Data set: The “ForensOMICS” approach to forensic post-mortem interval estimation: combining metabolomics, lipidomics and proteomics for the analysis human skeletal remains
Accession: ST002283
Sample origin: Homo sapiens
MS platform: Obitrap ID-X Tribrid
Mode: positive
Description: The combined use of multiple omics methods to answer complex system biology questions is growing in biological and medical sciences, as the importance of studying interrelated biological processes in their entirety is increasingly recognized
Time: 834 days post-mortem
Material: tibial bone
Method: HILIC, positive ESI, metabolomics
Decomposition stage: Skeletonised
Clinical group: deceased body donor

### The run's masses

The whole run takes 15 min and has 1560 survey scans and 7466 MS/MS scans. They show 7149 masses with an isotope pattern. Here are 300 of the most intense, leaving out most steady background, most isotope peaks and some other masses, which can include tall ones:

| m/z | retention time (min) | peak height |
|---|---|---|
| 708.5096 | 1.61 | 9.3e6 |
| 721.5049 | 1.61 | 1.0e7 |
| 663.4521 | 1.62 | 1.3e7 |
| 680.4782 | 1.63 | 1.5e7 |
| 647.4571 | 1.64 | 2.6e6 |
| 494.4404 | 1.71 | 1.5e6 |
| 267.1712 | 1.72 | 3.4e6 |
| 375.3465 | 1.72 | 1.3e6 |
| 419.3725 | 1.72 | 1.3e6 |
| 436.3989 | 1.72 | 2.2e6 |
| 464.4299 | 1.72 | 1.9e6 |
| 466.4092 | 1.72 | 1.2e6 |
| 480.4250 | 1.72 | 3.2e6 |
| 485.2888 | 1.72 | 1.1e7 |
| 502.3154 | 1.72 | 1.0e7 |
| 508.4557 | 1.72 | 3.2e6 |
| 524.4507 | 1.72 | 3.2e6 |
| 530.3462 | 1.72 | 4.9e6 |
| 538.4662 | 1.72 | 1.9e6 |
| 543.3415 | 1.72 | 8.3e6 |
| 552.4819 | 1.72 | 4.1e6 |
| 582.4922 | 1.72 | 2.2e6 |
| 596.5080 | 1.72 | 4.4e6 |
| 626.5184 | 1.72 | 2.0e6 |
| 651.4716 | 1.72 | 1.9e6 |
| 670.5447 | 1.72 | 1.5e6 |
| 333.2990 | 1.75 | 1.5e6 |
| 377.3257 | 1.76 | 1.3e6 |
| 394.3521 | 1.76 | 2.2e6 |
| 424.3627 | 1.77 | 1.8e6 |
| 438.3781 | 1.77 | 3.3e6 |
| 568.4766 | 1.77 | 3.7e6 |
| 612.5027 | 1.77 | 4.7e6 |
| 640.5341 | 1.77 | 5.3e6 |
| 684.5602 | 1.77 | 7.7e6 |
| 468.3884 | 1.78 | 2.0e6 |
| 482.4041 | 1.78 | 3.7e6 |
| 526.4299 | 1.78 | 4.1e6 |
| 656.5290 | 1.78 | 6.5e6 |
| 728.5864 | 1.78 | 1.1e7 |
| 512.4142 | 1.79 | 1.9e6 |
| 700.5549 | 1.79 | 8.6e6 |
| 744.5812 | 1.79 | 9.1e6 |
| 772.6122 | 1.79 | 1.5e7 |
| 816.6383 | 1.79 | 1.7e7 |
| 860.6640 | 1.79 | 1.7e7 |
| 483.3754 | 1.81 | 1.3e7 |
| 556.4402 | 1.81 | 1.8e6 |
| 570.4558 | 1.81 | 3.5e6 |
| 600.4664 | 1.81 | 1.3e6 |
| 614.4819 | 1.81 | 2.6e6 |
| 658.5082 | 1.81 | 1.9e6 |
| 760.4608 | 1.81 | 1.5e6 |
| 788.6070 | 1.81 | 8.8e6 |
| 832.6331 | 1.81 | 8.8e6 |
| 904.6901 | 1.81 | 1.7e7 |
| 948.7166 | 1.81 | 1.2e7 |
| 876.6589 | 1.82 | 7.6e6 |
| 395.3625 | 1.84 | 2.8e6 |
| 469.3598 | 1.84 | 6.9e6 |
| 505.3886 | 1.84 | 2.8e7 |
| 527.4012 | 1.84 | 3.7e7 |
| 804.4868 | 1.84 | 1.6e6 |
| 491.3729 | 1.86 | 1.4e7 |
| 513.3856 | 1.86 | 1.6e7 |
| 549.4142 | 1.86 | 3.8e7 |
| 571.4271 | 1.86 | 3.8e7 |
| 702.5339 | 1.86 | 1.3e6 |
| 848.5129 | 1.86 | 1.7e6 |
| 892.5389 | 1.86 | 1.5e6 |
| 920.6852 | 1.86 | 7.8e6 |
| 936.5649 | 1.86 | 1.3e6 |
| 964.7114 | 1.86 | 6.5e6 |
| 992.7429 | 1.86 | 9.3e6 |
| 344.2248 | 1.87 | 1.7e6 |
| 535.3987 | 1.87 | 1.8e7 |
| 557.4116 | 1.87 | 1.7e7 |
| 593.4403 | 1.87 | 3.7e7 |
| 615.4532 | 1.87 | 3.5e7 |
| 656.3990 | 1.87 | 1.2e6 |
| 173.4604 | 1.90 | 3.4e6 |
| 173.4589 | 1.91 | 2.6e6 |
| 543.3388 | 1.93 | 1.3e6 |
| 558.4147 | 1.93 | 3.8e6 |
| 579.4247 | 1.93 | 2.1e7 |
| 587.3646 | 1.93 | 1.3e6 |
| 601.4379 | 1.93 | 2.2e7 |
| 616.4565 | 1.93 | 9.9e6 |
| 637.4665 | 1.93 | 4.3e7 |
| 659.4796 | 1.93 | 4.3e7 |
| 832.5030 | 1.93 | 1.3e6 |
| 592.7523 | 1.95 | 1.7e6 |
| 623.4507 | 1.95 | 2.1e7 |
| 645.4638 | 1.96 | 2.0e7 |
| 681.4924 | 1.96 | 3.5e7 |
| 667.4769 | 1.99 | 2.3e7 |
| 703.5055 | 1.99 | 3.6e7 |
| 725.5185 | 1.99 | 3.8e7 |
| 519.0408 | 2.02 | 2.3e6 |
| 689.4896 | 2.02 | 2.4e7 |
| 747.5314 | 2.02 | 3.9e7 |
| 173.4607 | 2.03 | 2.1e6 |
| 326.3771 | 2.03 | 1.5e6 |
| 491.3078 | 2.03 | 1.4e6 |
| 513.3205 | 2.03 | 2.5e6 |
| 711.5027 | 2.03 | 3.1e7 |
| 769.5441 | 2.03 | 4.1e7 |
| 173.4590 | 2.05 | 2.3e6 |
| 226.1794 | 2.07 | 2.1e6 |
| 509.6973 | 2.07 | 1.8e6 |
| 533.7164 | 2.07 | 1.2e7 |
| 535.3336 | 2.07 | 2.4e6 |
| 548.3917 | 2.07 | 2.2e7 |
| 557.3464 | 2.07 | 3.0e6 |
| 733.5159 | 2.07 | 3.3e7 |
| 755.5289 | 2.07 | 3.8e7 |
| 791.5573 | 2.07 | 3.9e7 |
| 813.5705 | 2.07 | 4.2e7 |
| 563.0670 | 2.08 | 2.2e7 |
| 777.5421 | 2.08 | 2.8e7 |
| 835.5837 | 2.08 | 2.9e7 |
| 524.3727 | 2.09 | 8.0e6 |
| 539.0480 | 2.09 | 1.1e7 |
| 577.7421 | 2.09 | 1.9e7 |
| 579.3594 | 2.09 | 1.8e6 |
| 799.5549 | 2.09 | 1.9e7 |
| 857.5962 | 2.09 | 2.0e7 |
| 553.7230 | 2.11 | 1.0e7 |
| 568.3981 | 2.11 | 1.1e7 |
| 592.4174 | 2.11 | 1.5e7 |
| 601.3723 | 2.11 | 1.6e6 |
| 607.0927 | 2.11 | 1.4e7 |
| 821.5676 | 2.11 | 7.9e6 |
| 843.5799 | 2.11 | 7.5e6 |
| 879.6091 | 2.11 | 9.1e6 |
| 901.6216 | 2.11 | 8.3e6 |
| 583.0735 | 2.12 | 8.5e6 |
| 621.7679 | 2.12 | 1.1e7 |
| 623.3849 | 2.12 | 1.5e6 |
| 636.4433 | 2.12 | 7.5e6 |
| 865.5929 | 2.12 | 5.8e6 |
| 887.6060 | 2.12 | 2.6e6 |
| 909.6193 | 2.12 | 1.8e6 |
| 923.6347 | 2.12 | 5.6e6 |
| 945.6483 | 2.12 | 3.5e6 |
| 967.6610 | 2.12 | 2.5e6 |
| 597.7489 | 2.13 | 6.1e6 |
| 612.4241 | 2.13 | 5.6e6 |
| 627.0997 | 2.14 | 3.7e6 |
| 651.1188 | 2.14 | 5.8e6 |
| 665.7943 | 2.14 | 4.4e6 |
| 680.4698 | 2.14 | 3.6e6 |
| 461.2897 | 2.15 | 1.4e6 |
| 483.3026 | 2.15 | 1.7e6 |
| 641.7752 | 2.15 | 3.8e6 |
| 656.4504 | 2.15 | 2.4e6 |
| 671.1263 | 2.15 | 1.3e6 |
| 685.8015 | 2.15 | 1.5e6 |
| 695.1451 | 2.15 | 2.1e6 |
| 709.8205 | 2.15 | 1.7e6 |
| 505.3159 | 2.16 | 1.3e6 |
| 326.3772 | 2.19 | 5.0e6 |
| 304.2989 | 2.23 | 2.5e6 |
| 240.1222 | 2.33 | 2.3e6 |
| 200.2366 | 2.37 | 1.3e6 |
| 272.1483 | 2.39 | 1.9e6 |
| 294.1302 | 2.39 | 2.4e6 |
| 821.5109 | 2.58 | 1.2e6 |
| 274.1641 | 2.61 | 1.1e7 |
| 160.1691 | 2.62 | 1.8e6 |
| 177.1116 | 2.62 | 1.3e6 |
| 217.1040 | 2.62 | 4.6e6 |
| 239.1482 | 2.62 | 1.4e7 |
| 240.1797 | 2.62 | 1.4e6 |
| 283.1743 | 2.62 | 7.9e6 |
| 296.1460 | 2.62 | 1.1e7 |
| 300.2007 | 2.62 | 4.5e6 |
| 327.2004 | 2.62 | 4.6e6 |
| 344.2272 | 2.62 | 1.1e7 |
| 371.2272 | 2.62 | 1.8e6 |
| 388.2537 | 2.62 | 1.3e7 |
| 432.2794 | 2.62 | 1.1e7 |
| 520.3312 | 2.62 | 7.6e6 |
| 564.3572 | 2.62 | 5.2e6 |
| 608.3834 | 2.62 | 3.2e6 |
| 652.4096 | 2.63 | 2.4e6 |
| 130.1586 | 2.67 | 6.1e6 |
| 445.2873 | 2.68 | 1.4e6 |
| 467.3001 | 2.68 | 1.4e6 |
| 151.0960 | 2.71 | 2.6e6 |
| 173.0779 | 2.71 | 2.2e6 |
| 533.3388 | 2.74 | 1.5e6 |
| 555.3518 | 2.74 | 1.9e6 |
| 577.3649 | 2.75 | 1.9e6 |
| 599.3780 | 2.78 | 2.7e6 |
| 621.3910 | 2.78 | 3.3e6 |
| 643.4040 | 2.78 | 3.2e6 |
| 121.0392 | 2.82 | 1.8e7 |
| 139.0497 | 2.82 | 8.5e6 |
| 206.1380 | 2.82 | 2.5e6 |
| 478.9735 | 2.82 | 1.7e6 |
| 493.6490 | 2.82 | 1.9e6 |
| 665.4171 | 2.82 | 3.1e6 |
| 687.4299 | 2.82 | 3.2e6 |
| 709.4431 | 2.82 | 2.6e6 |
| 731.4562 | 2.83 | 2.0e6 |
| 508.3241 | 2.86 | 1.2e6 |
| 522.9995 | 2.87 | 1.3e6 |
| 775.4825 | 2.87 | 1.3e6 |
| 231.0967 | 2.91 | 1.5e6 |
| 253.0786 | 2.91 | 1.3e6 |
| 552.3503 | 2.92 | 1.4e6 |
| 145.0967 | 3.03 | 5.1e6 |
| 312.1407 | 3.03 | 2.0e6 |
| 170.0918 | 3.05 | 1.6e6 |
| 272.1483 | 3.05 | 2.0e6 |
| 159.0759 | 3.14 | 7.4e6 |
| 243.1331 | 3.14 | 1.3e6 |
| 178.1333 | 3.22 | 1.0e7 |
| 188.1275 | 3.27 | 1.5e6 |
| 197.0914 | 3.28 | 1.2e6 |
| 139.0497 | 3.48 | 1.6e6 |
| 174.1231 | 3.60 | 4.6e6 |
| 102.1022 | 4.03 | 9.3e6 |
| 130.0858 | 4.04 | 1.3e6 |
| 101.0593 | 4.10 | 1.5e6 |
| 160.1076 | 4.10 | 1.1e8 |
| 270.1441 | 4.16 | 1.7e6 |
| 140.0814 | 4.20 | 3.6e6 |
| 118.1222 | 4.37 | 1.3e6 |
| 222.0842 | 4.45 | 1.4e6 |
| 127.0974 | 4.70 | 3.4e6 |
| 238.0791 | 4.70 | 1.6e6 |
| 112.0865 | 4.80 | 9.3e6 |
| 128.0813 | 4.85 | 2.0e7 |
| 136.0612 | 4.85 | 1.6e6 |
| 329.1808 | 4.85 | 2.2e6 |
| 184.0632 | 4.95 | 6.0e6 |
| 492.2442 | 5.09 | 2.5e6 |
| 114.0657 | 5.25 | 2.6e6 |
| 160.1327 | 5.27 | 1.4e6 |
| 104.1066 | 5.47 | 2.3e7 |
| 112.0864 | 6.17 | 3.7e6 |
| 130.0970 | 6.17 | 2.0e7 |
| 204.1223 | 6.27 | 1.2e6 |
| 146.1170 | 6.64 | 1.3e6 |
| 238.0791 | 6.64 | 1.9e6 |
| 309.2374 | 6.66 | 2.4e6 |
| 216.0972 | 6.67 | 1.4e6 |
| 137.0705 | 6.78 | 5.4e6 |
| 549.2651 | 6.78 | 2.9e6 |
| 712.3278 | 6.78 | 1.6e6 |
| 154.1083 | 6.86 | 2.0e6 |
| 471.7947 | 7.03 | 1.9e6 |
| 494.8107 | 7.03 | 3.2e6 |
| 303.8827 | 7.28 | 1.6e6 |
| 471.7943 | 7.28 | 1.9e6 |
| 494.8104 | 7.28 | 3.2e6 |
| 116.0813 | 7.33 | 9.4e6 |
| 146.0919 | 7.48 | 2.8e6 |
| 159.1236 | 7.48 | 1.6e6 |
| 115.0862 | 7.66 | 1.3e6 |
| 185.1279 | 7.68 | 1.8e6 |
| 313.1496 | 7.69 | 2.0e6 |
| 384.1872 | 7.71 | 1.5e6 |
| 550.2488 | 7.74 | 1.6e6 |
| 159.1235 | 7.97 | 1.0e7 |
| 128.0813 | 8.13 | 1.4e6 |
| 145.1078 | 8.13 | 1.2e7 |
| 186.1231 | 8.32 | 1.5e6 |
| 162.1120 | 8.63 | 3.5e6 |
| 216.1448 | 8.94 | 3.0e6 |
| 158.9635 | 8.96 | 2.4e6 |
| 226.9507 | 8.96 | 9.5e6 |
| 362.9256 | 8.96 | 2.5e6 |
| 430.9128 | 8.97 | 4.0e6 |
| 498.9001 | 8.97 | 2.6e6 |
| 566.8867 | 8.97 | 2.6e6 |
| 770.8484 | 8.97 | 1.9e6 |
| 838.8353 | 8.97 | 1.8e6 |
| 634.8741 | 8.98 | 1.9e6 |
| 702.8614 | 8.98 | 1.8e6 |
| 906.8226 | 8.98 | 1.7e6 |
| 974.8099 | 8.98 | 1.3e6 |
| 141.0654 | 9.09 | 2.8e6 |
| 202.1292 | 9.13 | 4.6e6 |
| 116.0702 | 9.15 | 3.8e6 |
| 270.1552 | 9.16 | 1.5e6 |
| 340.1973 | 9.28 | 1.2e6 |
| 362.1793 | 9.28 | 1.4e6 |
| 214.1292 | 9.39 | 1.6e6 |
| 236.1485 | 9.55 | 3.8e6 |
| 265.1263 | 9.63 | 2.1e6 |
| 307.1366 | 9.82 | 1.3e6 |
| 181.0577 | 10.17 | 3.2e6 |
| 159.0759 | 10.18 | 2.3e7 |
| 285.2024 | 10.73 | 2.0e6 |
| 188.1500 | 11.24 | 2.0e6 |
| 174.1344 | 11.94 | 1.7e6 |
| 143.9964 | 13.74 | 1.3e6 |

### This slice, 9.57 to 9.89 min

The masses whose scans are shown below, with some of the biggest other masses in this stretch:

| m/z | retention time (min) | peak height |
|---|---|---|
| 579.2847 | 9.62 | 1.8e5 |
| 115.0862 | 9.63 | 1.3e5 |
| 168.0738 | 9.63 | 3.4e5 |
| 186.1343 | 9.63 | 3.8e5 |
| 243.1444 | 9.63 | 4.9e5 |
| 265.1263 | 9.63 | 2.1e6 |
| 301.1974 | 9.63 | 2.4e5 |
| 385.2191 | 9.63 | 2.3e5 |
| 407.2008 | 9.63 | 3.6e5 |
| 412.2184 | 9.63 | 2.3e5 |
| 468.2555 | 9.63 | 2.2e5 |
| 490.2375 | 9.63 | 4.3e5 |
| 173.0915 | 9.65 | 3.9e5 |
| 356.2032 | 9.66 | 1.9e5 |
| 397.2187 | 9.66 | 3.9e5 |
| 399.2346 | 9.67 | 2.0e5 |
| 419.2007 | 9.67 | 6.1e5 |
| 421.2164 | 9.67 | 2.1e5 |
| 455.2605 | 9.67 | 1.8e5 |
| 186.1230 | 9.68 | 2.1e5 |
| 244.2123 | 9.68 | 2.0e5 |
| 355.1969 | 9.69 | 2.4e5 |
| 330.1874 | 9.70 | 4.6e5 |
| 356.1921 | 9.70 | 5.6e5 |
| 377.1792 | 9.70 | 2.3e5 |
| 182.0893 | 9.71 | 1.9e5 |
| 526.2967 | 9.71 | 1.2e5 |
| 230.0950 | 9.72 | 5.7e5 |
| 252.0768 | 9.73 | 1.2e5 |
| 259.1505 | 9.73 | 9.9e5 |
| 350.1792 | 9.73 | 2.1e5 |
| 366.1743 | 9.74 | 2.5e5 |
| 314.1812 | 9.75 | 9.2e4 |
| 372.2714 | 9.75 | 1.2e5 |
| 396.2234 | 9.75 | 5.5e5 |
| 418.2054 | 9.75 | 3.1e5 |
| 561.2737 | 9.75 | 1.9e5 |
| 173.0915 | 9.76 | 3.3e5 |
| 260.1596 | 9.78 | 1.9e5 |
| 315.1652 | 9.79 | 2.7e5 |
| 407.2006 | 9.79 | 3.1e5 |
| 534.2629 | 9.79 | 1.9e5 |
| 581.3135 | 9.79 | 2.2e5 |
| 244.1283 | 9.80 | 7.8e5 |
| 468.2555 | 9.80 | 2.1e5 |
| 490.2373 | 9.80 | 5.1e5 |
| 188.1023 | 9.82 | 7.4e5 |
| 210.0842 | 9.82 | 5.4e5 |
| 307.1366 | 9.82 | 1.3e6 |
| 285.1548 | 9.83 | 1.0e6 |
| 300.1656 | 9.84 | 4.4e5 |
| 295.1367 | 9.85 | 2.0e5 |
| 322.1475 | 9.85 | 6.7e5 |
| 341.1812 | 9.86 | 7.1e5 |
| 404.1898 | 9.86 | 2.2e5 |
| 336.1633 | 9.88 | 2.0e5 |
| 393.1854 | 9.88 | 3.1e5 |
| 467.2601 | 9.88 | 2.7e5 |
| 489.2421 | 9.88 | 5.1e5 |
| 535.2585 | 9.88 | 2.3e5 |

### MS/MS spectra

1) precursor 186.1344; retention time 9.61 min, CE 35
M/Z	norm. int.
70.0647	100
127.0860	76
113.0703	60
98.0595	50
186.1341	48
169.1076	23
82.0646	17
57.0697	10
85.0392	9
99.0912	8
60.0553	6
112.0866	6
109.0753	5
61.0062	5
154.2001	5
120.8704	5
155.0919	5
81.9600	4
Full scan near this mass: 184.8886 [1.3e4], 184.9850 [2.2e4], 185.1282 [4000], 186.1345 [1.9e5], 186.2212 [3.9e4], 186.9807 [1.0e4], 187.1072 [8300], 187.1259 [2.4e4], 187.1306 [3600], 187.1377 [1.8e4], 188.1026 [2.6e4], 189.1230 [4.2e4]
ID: Likely formula C7H15N5O ([M+H]+, ion C7H16N5O+). (p = 0.77).
Assigned peaks:
186.1341 precursor
169.1076 C7H13N4O+ loss of NH3
155.0919 C6H11N4O+ loss of CH5N
127.0860 C6H11N2O+ loss of CH5N3
113.0703 C5H9N2O+ loss of C2H7N3
112.0866 C5H10N3+ loss of C2H6N2O
109.0753 C6H9N2+ loss of CH7N3O
99.0912 C5H11N2+ loss of C2H5N3O
98.0595 C5H8NO+ loss of C2H8N4
85.0392 C3H5N2O+
82.0646 C5H8N+
70.0647 C4H8N+
57.0697 C4H9+
Ranked candidates for C7H15N5O [M+H]+:
NC(N)=NCCCC1NCNC1=O (in silico), p=7%
C=NC(=O)C(N)CCCN=C(N)N (in silico), p=6%
other, p=87%

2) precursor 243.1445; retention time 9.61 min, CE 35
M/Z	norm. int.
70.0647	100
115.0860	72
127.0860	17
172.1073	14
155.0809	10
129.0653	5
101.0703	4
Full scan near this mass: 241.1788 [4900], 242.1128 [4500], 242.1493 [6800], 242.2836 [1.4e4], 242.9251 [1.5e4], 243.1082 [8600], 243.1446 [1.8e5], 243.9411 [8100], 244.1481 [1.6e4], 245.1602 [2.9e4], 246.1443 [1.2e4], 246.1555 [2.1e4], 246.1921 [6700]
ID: Likely formula C10H18N4O3 ([M+H]+, ion C10H19N4O3+). (p = 1.00).
Assigned peaks:
172.1073 C7H14N3O2+ loss of C3H5NO
155.0809 C7H11N2O2+ loss of C3H8N2O
129.0653 C5H9N2O2+
127.0860 C6H11N2O+
115.0860 C5H11N2O+
101.0703 C4H9N2O+
70.0647 C4H8N+
Ranked candidates for C10H18N4O3 [M+H]+:
CC(N)C(=O)NCC(=O)N1CCCC1C(N)=O (in silico), p=21%
other, p=79%

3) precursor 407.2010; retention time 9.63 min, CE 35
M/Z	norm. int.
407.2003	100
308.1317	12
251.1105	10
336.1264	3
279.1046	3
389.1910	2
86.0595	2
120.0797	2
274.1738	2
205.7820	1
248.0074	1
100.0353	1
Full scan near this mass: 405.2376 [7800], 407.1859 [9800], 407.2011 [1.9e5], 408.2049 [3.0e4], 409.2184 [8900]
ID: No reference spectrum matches. Tentative formulas, best first: C17H31N2O9+, score 0.86. If right, neutral C17H30N2O9, [M+H]+. Under C17H31N2O9+: assigned ions: 389.1910 C17H29N2O8+, 336.1264 C13H22NO9+, 308.1317 C12H22NO8+, 251.1105 C10H19O7+, 120.0797 C8H10N+, 86.0595 C4H8NO+. Losses from the precursor: H2O to 389.1910.

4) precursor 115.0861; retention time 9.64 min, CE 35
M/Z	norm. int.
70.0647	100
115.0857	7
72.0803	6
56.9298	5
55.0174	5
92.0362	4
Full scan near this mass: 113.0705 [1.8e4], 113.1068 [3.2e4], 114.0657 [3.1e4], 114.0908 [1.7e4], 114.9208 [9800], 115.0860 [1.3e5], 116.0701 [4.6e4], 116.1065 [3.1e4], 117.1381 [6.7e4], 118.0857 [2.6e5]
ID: Likely formula C5H10N2O ([M+H]+, ion C5H11N2O+). (p = 0.92).
Assigned peaks:
115.0857 precursor
72.0803 C4H10N+ loss of HNCO
70.0647 C4H8N+ loss of CH3NO
55.0174 C3H3O+ loss of C2H8N2
Ranked candidates for C5H10N2O [M+H]+:
prolinamide, NC(=O)C1CCCN1, p=11%
other, p=89%

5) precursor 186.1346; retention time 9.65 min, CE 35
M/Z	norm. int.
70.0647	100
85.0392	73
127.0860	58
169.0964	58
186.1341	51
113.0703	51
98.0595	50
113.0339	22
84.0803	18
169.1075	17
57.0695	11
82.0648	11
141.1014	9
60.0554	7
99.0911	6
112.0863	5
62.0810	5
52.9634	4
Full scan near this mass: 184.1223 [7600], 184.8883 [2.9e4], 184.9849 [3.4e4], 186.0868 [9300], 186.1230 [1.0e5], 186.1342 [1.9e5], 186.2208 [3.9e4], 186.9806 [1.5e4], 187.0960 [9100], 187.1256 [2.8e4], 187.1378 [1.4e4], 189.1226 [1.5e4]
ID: Likely formula C7H15N5O ([M+H]+, ion C7H16N5O+). (p = 0.75).
Assigned peaks:
186.1341 precursor
169.1075 C7H13N4O+ loss of NH3
127.0860 C6H11N2O+ loss of CH5N3
113.0703 C5H9N2O+ loss of C2H7N3
112.0863 C5H10N3+ loss of C2H6N2O
99.0911 C5H11N2+ loss of C2H5N3O
98.0595 C5H8NO+ loss of C2H8N4
85.0392 C3H5N2O+
84.0803 C5H10N+
82.0648 C5H8N+
70.0647 C4H8N+
57.0695 C4H9+
Ranked candidates for C7H15N5O [M+H]+:
NC(N)=NCCCC1NCNC1=O (in silico), p=11%
other, p=89%

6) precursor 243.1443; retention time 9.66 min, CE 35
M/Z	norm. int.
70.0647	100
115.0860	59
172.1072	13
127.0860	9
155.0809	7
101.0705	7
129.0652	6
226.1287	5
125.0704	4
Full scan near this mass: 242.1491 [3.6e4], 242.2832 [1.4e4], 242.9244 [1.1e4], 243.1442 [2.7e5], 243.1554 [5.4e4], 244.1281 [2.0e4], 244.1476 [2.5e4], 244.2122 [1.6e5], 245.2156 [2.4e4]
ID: Likely formula C10H18N4O3 ([M+H]+, ion C10H19N4O3+). (p = 0.99).
Assigned peaks:
172.1072 C7H14N3O2+ loss of C3H5NO
155.0809 C7H11N2O2+ loss of C3H8N2O
129.0652 C5H9N2O2+
127.0860 C6H11N2O+
125.0704 C6H9N2O+
115.0860 C5H11N2O+
101.0705 C4H9N2O+
70.0647 C4H8N+
Ranked candidates for C10H18N4O3 [M+H]+:
CC(N)C(=O)NCC(=O)N1CCCC1C(N)=O (in silico), p=21%
other, p=79%

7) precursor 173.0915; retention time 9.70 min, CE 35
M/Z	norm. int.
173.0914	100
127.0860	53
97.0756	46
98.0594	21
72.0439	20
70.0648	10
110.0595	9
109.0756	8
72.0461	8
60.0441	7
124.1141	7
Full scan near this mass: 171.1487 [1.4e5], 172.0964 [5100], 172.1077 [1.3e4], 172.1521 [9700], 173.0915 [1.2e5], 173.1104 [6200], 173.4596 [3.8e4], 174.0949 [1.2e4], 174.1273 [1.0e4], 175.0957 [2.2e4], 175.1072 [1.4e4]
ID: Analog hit: 5-hydroxyectoine | CC1=NC(C(=O)O)C(O)CN1 | [M+H]+ | delta +14.0157 | +CH2. Ion C7H13N2O3+, neutral C7H12N2O3. Likely change: one more CH2 (methylated form or homolog). The formula is firmer than the structure.
Assigned peaks:
173.0914 precursor
127.0860 C6H11N2O+ loss of CH2O2
110.0595 C6H8NO+ loss of CH5NO2
109.0756 C6H9N2+ loss of CH2O2 + H2O
98.0594 C5H8NO+ loss of C2H5NO2
97.0756 C5H9N2+ loss of C2H4O3
72.0439 C3H6NO+
70.0648 C4H8N+
60.0441 C2H6NO+

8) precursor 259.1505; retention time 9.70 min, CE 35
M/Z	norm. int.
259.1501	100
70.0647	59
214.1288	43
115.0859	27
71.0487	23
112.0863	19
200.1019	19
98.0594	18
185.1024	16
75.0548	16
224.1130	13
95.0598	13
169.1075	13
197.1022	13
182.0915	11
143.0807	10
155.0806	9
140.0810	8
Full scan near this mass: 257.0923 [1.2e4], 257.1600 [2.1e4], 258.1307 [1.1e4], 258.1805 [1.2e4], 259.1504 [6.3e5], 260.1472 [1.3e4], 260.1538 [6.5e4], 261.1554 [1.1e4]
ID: Likely formula C9H18N6O3 ([M+H]+, ion C9H19N6O3+). (p = 0.97). Class: Carboxylic acids and derivatives.
Assigned peaks:
259.1501 precursor
224.1130 C9H14N5O2+ loss of H2O + NH3
214.1288 C8H16N5O2+ loss of CH3NO
200.1019 C8H14N3O3+ loss of CH5N3
197.1022 C8H13N4O2+ loss of CH6N2O
185.1024 C7H13N4O2+ loss of C2H6N2O
182.0915 C8H12N3O2+ loss of CH7N3O
169.1075 C7H13N4O+ loss of C2H6N2O2
155.0806 C7H11N2O2+
143.0807 C6H11N2O2+
140.0810 C6H10N3O+
115.0859 C5H11N2O+
112.0863 C5H10N3+
98.0594 C5H8NO+
95.0598 C5H7N2+
75.0548 C2H7N2O+
71.0487 C4H7O+
70.0647 C4H8N+
Ranked candidates for C9H18N6O3 [M+H]+:
NC(=O)C(CCCN=C(N)N)NC(=O)CNC=O, p=16%
NC(=O)CNC(=O)C(CCCN=C(N)N)NC=O (in silico), p=14%
NCC(=O)NC(CCCN=C(N)N)C(=O)NC=O (in silico), p=3%
other, p=67%

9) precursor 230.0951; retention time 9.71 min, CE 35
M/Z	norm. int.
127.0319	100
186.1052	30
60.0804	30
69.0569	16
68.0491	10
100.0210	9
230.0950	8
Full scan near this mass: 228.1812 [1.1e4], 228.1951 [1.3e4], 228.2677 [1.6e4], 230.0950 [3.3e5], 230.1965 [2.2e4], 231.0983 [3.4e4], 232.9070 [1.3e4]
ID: [M+H]+ of Ergothioneine (C9H15N3O2S); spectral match. C[N+](C)(C)C(Cc1cnc([S-])[nH]1)C(=O)O.
Assigned peaks:
230.0950 precursor
186.1052 C8H16N3S+ loss of CO2
127.0319 C5H7N2S+
100.0210 C4H6NS+
68.0491 C4H6N+
60.0804 C3H10N+ protonated trimethylamine

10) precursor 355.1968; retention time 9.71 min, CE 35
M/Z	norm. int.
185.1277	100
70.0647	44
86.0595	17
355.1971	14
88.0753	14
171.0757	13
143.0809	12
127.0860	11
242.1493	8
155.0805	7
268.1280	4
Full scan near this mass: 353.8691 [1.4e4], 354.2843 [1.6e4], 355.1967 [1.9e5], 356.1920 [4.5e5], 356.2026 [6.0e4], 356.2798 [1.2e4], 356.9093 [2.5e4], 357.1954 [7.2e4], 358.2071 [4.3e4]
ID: Likely formula C16H26N4O5 ([M+H]+, ion C16H27N4O5+). (p = 0.95). Class: Carboxylic acids and derivatives.
Assigned peaks:
355.1971 precursor
268.1280 C12H18N3O4+ loss of C4H9NO
242.1493 C11H20N3O3+
185.1277 C9H17N2O2+
171.0757 C7H11N2O3+
155.0805 C7H11N2O2+
143.0809 C6H11N2O2+
127.0860 C6H11N2O+
88.0753 C4H10NO+
86.0595 C4H8NO+
70.0647 C4H8N+
Ranked candidates for C16H26N4O5 [M+H]+:
O=C(NCC(=O)N1CCCC1C(=O)N1CCOCC1)C1CC(O)CN1 (in silico), p=13%
other, p=87%

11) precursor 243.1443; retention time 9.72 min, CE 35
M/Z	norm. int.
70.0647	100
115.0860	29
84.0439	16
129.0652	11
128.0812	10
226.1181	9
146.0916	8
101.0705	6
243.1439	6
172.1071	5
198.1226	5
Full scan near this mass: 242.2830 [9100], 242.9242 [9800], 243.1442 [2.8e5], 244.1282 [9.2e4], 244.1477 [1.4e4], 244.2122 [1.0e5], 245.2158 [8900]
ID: Composition C10H19N4O3+; not identified further. (p = 1.00). Class: Carboxylic acids and derivatives.
Assigned peaks:
243.1439 precursor
226.1181 C10H16N3O3+ loss of NH3
198.1226 C9H16N3O2+ loss of CH3NO
172.1071 C7H14N3O2+ loss of C3H5NO
146.0916 C5H12N3O2+ loss of C5H7NO
129.0652 C5H9N2O2+
128.0812 C5H10N3O+
115.0860 C5H11N2O+
101.0705 C4H9N2O+
84.0439 C4H6NO+
70.0647 C4H8N+

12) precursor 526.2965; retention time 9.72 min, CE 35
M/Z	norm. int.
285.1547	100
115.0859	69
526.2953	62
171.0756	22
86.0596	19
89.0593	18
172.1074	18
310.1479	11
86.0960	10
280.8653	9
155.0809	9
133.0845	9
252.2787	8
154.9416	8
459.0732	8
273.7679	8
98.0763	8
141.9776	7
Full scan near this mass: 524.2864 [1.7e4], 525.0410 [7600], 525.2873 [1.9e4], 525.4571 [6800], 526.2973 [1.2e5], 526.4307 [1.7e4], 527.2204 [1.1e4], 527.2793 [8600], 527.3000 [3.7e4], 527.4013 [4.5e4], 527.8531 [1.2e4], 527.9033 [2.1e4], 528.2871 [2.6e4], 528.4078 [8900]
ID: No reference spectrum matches. Formula: undetermined.

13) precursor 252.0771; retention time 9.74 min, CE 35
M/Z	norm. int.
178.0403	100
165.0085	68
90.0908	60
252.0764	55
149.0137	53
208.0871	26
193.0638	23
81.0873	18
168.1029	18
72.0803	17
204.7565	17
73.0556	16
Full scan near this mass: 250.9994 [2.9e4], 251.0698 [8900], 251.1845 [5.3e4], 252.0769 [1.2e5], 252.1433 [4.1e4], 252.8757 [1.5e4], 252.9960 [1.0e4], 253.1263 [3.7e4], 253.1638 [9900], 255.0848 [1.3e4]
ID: Elutes with scan 9, and the two masses fit one molecule, C9H15N3O2S, as [M+H]+ there and [M+Na]+ here. [M+Na]+ of C9H15N3O2S, probably Ergothioneine, C[N+](C)(C)C(Cc1cnc([S-])[nH]1)C(=O)O. (p = 0.72). Class: Carboxylic acids and derivatives. This ion alone may not settle the call.
Assigned peaks:
252.0764 precursor
208.0871 C8H15N3NaS+ loss of CO2
178.0403 C6H9N3NaS+ loss of C3H6O2
165.0085 C5H6N2NaOS+ loss of C4H9NO
149.0137 C5H6N2NaS+
90.0908 C4H12NO+
72.0803 C4H10N+

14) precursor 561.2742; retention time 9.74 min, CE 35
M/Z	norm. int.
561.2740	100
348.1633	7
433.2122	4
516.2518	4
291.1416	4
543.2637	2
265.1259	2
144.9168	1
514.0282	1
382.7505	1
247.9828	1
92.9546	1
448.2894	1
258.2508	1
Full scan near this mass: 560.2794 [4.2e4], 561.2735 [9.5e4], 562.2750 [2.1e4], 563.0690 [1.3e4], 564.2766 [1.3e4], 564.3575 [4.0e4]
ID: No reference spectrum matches. Formula: undetermined. Losses from the precursor: H2O to 543.2637, CH3NO to 516.2518.

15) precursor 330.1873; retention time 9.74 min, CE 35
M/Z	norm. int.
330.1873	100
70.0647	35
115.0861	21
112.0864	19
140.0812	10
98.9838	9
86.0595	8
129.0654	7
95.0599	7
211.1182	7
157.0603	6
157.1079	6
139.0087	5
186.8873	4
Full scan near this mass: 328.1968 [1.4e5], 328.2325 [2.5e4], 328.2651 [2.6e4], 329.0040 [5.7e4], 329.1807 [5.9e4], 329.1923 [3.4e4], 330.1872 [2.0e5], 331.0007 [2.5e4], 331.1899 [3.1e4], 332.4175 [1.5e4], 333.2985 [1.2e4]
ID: Likely formula C12H23N7O4 ([M+H]+, ion C12H24N7O4+). (p = 0.97).
Assigned peaks:
330.1873 precursor
211.1182 C9H15N4O2+
157.1079 C6H13N4O+
157.0603 C6H9N2O3+
140.0812 C6H10N3O+
129.0654 C5H9N2O2+
115.0861 C5H11N2O+
112.0864 C5H10N3+
95.0599 C5H7N2+
86.0595 C4H8NO+
70.0647 C4H8N+

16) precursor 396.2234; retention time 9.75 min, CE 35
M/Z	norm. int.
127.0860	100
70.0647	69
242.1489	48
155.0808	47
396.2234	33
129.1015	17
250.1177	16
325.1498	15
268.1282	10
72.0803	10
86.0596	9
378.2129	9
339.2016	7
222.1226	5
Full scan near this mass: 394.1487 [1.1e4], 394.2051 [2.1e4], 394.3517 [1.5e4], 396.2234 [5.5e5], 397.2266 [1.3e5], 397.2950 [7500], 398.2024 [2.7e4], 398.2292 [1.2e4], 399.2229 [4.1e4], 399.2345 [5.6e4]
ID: Likely formula C18H29N5O5 ([M+H]+, ion C18H30N5O5+). (p = 0.96). Class: Carboxylic acids and derivatives.
Assigned peaks:
396.2234 precursor
378.2129 C18H28N5O4+ loss of H2O
339.2016 C16H27N4O4+ loss of C2H3NO
325.1498 C14H21N4O5+ loss of C4H9N
268.1282 C12H18N3O4+
250.1177 C12H16N3O3+
242.1489 C11H20N3O3+
222.1226 C11H16N3O2+
155.0808 C7H11N2O2+
129.1015 C6H13N2O+
127.0860 C6H11N2O+
86.0596 C4H8NO+
72.0803 C4H10N+
70.0647 C4H8N+
Ranked candidates for C18H29N5O5 [M+H]+:
NCC(=O)N1CCCC1C(=O)N1CC(O)CC1C(=O)NCC(=O)N1CCCC1 (in silico), p=15%
other, p=85%

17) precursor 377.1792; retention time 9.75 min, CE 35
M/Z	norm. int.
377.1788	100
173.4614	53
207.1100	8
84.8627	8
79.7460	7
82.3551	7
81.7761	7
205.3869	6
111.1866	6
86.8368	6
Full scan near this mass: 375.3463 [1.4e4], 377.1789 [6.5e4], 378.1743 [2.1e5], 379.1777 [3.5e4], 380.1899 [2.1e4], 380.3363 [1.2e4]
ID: Elutes with scan 10, and the two masses fit one molecule, C16H26N4O5, as [M+H]+ there and [M+Na]+ here. The ion is then C16H26N4NaO5+.

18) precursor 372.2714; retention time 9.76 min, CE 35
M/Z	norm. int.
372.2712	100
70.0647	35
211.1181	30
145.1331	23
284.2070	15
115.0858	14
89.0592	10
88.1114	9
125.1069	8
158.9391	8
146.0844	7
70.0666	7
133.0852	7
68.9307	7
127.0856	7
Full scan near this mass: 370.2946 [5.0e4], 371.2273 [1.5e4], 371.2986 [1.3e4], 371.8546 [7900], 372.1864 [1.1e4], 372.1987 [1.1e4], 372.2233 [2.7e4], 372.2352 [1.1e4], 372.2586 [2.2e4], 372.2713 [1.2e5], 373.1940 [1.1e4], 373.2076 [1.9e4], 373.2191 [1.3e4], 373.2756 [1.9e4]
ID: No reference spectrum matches. Formula: undetermined.

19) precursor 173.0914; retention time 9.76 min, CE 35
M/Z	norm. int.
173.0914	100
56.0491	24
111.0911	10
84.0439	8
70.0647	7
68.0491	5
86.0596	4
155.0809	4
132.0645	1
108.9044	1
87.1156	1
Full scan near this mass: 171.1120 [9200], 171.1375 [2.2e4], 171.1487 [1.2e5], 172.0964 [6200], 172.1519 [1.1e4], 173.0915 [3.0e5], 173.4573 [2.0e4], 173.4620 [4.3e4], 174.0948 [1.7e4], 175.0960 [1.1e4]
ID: Composition C7H13N2O3+; not identified further. May be an in-source fragment. (p = 1.00).
Assigned peaks:
173.0914 precursor
155.0809 C7H11N2O2+ loss of H2O
132.0645 C5H10NO3+ loss of C2H3N
111.0911 C6H11N2+ loss of CH2O3
86.0596 C4H8NO+ loss of C3H5NO2
84.0439 C4H6NO+ loss of C3H7NO2
70.0647 C4H8N+
68.0491 C4H6N+
56.0491 C3H6N+

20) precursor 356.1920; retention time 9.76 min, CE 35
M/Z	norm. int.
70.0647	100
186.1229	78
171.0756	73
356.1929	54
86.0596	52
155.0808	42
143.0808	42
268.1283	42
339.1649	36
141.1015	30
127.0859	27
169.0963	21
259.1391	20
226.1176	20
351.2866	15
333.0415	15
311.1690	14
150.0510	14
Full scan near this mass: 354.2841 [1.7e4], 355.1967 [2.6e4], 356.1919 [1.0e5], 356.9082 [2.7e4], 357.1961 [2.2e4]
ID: Likely formula C15H25N5O5 ([M+H]+, ion C15H26N5O5+). (p = 0.98). Class: Carboxylic acids and derivatives.
Assigned peaks:
356.1929 precursor
339.1649 C15H23N4O5+ loss of NH3
311.1690 C14H23N4O4+ loss of CH3NO
268.1283 C12H18N3O4+ loss of C3H8N2O
259.1391 C10H19N4O4+ loss of C5H7NO
226.1176 C10H16N3O3+
186.1229 C8H16N3O2+
171.0756 C7H11N2O3+
169.0963 C8H13N2O2+
155.0808 C7H11N2O2+
150.0510 C3H8N3O4+
143.0808 C6H11N2O2+
141.1015 C7H13N2O+
127.0859 C6H11N2O+
86.0596 C4H8NO+
70.0647 C4H8N+

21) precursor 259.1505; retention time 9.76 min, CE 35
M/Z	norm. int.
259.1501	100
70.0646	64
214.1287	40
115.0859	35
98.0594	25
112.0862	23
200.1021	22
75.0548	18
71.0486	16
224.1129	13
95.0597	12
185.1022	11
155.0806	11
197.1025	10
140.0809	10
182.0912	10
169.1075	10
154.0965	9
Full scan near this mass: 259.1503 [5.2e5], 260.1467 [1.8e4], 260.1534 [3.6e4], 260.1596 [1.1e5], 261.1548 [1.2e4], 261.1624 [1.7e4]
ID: Likely formula C9H18N6O3 ([M+H]+, ion C9H19N6O3+). (p = 0.98). Class: Carboxylic acids and derivatives.
Assigned peaks:
259.1501 precursor
224.1129 C9H14N5O2+ loss of H2O + NH3
214.1287 C8H16N5O2+ loss of CH3NO
200.1021 C8H14N3O3+ loss of CH5N3
197.1025 C8H13N4O2+ loss of CH6N2O
185.1022 C7H13N4O2+ loss of C2H6N2O
182.0912 C8H12N3O2+ loss of CH7N3O
169.1075 C7H13N4O+ loss of C2H6N2O2
155.0806 C7H11N2O2+
154.0965 C7H12N3O+
140.0809 C6H10N3O+
115.0859 C5H11N2O+
112.0862 C5H10N3+
98.0594 C5H8NO+
95.0597 C5H7N2+
75.0548 C2H7N2O+
71.0486 C4H7O+
70.0646 C4H8N+
Ranked candidates for C9H18N6O3 [M+H]+:
NC(=O)C(CCCN=C(N)N)NC(=O)CNC=O, p=16%
NC(=O)CNC(=O)C(CCCN=C(N)N)NC=O (in silico), p=14%
NCC(=O)NC(CCCN=C(N)N)C(=O)NC=O (in silico), p=3%
other, p=67%

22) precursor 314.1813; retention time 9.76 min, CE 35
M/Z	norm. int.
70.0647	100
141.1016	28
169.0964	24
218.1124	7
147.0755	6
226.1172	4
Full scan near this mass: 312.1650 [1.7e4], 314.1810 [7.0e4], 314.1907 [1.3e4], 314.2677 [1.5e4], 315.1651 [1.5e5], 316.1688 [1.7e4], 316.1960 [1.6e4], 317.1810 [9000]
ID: Likely formula C13H23N5O4 ([M+H]+, ion C13H24N5O4+). (p = 0.98). Class: Polypeptides.
Assigned peaks:
226.1172 C10H16N3O3+ loss of C3H8N2O
218.1124 C8H16N3O4+ loss of C5H8N2
169.0964 C8H13N2O2+
147.0755 C5H11N2O3+
141.1016 C7H13N2O+
70.0647 C4H8N+

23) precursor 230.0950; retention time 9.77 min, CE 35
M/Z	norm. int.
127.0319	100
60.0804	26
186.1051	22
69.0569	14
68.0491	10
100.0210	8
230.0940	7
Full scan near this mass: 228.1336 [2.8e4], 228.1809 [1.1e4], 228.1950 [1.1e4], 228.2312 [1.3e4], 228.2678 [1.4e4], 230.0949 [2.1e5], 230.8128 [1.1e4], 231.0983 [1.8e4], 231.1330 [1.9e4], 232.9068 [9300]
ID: Ergothioneine, C9H16N3O2S, [M]+, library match (level 2). SMILES C[N+](C)(C)C(Cc1c[nH]c(=S)[nH]1)C(=O)O Stereochemistry is not determined.
Assigned peaks:
230.0940 precursor
186.1051 C8H16N3S+ loss of CO2
127.0319 C5H7N2S+
100.0210 C4H6NS+
68.0491 C4H6N+
60.0804 C3H10N+ protonated trimethylamine

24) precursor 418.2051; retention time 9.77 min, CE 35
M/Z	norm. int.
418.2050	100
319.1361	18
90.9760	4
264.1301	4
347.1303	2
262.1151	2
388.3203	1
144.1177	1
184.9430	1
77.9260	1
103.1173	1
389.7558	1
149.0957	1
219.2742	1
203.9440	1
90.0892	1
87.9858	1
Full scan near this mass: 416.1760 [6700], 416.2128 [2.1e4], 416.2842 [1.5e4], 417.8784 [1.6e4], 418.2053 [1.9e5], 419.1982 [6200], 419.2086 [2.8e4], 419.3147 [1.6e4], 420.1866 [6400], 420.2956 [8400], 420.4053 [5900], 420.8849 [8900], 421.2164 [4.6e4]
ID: Comes out with scan 16, and together they fit one molecule, C18H29N5O5, as [M+H]+ there and [M+Na]+ here. The ion is then C18H29N5NaO5+.
Assigned peaks:
418.2050 precursor
347.1303 C14H20N4NaO5+ loss of C4H9N
319.1361 C13H20N4NaO4+ loss of C5H9NO
264.1301 C11H19N3NaO3+
262.1151 C11H17N3NaO3+
149.0957 C10H13O+

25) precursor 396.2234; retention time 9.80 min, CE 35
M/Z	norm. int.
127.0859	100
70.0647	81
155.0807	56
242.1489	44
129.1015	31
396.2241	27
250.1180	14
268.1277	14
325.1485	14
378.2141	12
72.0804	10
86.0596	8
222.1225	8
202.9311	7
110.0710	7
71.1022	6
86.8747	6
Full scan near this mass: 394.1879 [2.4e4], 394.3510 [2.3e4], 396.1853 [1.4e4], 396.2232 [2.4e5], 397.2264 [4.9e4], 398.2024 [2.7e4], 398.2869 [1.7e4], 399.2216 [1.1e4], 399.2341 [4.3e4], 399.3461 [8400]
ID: Likely formula C18H29N5O5 ([M+H]+, ion C18H30N5O5+). (p = 0.95). Class: Carboxylic acids and derivatives.
Assigned peaks:
396.2241 precursor
325.1485 C14H21N4O5+ loss of C4H9N
268.1277 C12H18N3O4+
250.1180 C12H16N3O3+
242.1489 C11H20N3O3+
222.1225 C11H16N3O2+
155.0807 C7H11N2O2+
129.1015 C6H13N2O+
127.0859 C6H11N2O+
110.0710 C5H8N3+
86.0596 C4H8NO+
72.0804 C4H10N+
70.0647 C4H8N+
Ranked candidates for C18H29N5O5 [M+H]+:
NCC(=O)N1CCCC1C(=O)N1CC(O)CC1C(=O)NCC(=O)N1CCCC1 (in silico), p=15%
other, p=85%

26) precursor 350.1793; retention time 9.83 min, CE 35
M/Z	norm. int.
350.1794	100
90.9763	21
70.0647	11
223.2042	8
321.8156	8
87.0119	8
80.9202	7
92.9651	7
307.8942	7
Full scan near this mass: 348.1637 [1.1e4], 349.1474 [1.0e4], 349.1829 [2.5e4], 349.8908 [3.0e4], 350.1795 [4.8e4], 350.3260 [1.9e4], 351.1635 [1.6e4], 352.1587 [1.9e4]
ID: Ion formula probably C14H25N5NaO4+. This ion alone may not settle the call. The spectrum may be mixed.

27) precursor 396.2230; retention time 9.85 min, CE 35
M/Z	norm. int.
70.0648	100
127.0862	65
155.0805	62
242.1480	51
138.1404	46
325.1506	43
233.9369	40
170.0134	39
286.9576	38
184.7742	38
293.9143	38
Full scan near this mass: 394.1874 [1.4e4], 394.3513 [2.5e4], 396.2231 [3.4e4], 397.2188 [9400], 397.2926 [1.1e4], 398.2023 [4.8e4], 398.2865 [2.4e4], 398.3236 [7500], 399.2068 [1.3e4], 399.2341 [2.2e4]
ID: Likely formula C18H29N5O5 ([M+H]+, ion C18H30N5O5+). (p = 0.74).
Assigned peaks:
242.1480 C11H20N3O3+
155.0805 C7H11N2O2+
127.0862 C6H11N2O+
70.0648 C4H8N+

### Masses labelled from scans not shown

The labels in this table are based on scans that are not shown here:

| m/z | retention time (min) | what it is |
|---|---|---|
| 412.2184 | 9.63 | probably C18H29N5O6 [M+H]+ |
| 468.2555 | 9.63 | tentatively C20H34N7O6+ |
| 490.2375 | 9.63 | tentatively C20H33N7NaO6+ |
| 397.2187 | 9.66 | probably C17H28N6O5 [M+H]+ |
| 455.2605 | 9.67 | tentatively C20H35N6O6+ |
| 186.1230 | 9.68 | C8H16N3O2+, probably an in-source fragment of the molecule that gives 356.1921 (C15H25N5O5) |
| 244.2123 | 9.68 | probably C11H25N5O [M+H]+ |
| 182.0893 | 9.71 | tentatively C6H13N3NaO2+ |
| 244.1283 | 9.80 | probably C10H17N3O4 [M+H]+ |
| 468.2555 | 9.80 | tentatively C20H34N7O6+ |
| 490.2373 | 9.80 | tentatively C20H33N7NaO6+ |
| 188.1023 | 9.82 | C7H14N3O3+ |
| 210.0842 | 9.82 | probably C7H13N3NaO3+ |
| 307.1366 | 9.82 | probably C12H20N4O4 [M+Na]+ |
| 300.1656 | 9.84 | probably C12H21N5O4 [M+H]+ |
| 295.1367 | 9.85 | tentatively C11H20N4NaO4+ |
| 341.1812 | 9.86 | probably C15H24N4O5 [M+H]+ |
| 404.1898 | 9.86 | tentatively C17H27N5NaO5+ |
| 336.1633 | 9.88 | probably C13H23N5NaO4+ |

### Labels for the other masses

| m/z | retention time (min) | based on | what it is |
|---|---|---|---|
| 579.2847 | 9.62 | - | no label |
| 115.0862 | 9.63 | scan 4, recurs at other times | probably C5H10N2O [M+H]+ (perhaps background, or a peak's tail) |
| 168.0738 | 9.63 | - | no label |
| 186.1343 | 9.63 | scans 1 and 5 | probably C7H15N5O [M+H]+ |
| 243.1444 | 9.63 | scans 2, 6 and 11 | probably C10H18N4O3 [M+H]+ |
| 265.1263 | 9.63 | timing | probably [M+Na]+ of the molecule that gives 243.1444 (C10H18N4O3) |
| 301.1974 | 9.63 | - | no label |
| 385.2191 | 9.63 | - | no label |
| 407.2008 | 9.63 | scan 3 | no label |
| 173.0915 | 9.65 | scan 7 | probably C7H12N2O3 [M+H]+ |
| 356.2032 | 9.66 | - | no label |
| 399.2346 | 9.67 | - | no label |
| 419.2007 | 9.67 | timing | probably [M+Na]+ of the molecule that gives 397.2187 (C17H28N6O5) |
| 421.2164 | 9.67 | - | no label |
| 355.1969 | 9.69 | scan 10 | probably C16H26N4O5 [M+H]+ |
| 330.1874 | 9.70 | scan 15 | probably C12H23N7O4 [M+H]+ |
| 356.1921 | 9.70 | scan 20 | probably C15H25N5O5 [M+H]+ |
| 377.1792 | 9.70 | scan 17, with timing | probably [M+Na]+ of the molecule that gives 355.1969 (C16H26N4O5) |
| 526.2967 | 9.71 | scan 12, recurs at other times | no label (perhaps background, or a peak's tail) |
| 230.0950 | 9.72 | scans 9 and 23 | putatively Ergothioneine, C9H15N3O2S [M+H]+ |
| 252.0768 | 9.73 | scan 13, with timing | probably [M+Na]+ of the molecule that gives 230.0950 (putatively Ergothioneine) |
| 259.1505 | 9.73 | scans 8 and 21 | probably C9H18N6O3 [M+H]+ |
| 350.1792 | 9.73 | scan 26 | tentatively C14H25N5NaO4+ (the spectrum may be mixed) |
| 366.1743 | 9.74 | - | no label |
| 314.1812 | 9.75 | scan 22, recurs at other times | probably C13H23N5O4 [M+H]+ (perhaps background, or a peak's tail) |
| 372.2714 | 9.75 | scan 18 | no label |
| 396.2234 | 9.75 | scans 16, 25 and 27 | probably C18H29N5O5 [M+H]+ |
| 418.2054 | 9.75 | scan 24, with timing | probably [M+Na]+ of the molecule that gives 396.2234 (C18H29N5O5) |
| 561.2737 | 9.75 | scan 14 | no label |
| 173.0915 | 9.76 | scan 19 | C7H13N2O3+ |
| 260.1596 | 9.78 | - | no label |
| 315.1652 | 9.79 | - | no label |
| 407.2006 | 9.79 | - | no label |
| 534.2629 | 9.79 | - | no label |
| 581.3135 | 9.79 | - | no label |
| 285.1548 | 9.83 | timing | probably [M+H]+ of the molecule that gives 307.1366 (C12H20N4O4) |
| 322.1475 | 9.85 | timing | probably [M+Na]+ of the molecule that gives 300.1656 (C12H21N5O4) |
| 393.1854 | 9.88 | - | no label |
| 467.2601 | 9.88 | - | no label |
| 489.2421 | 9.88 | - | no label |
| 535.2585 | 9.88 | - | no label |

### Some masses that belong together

- At 9.63 min, 2 masses probably come from one molecule, C10H18N4O3: 243.1444 [M+H]+ and 265.1263 [M+Na]+.
- At 9.66 min, 2 masses probably come from one molecule, C17H28N6O5: 397.2187 [M+H]+ and 419.2007 [M+Na]+.
- At 9.69 min, 2 masses probably come from one molecule, C16H26N4O5: 355.1969 [M+H]+ and 377.1792 [M+Na]+.
- At 9.70 min, 2 masses probably come from one molecule, C15H25N5O5: 356.1921 [M+H]+ and 186.1230 fragment.
- At 9.72 min, 2 masses probably come from one molecule, putatively Ergothioneine (C9H15N3O2S): 230.0950 [M+H]+ and 252.0768 [M+Na]+.
- At 9.75 min, 2 masses probably come from one molecule, C18H29N5O5: 396.2234 [M+H]+ and 418.2054 [M+Na]+.
- At 9.82 min, 2 masses probably come from one molecule, C12H20N4O4: 307.1366 [M+Na]+ and 285.1548 [M+H]+.
- At 9.84 min, 2 masses probably come from one molecule, C12H21N5O4: 300.1656 [M+H]+ and 322.1475 [M+Na]+.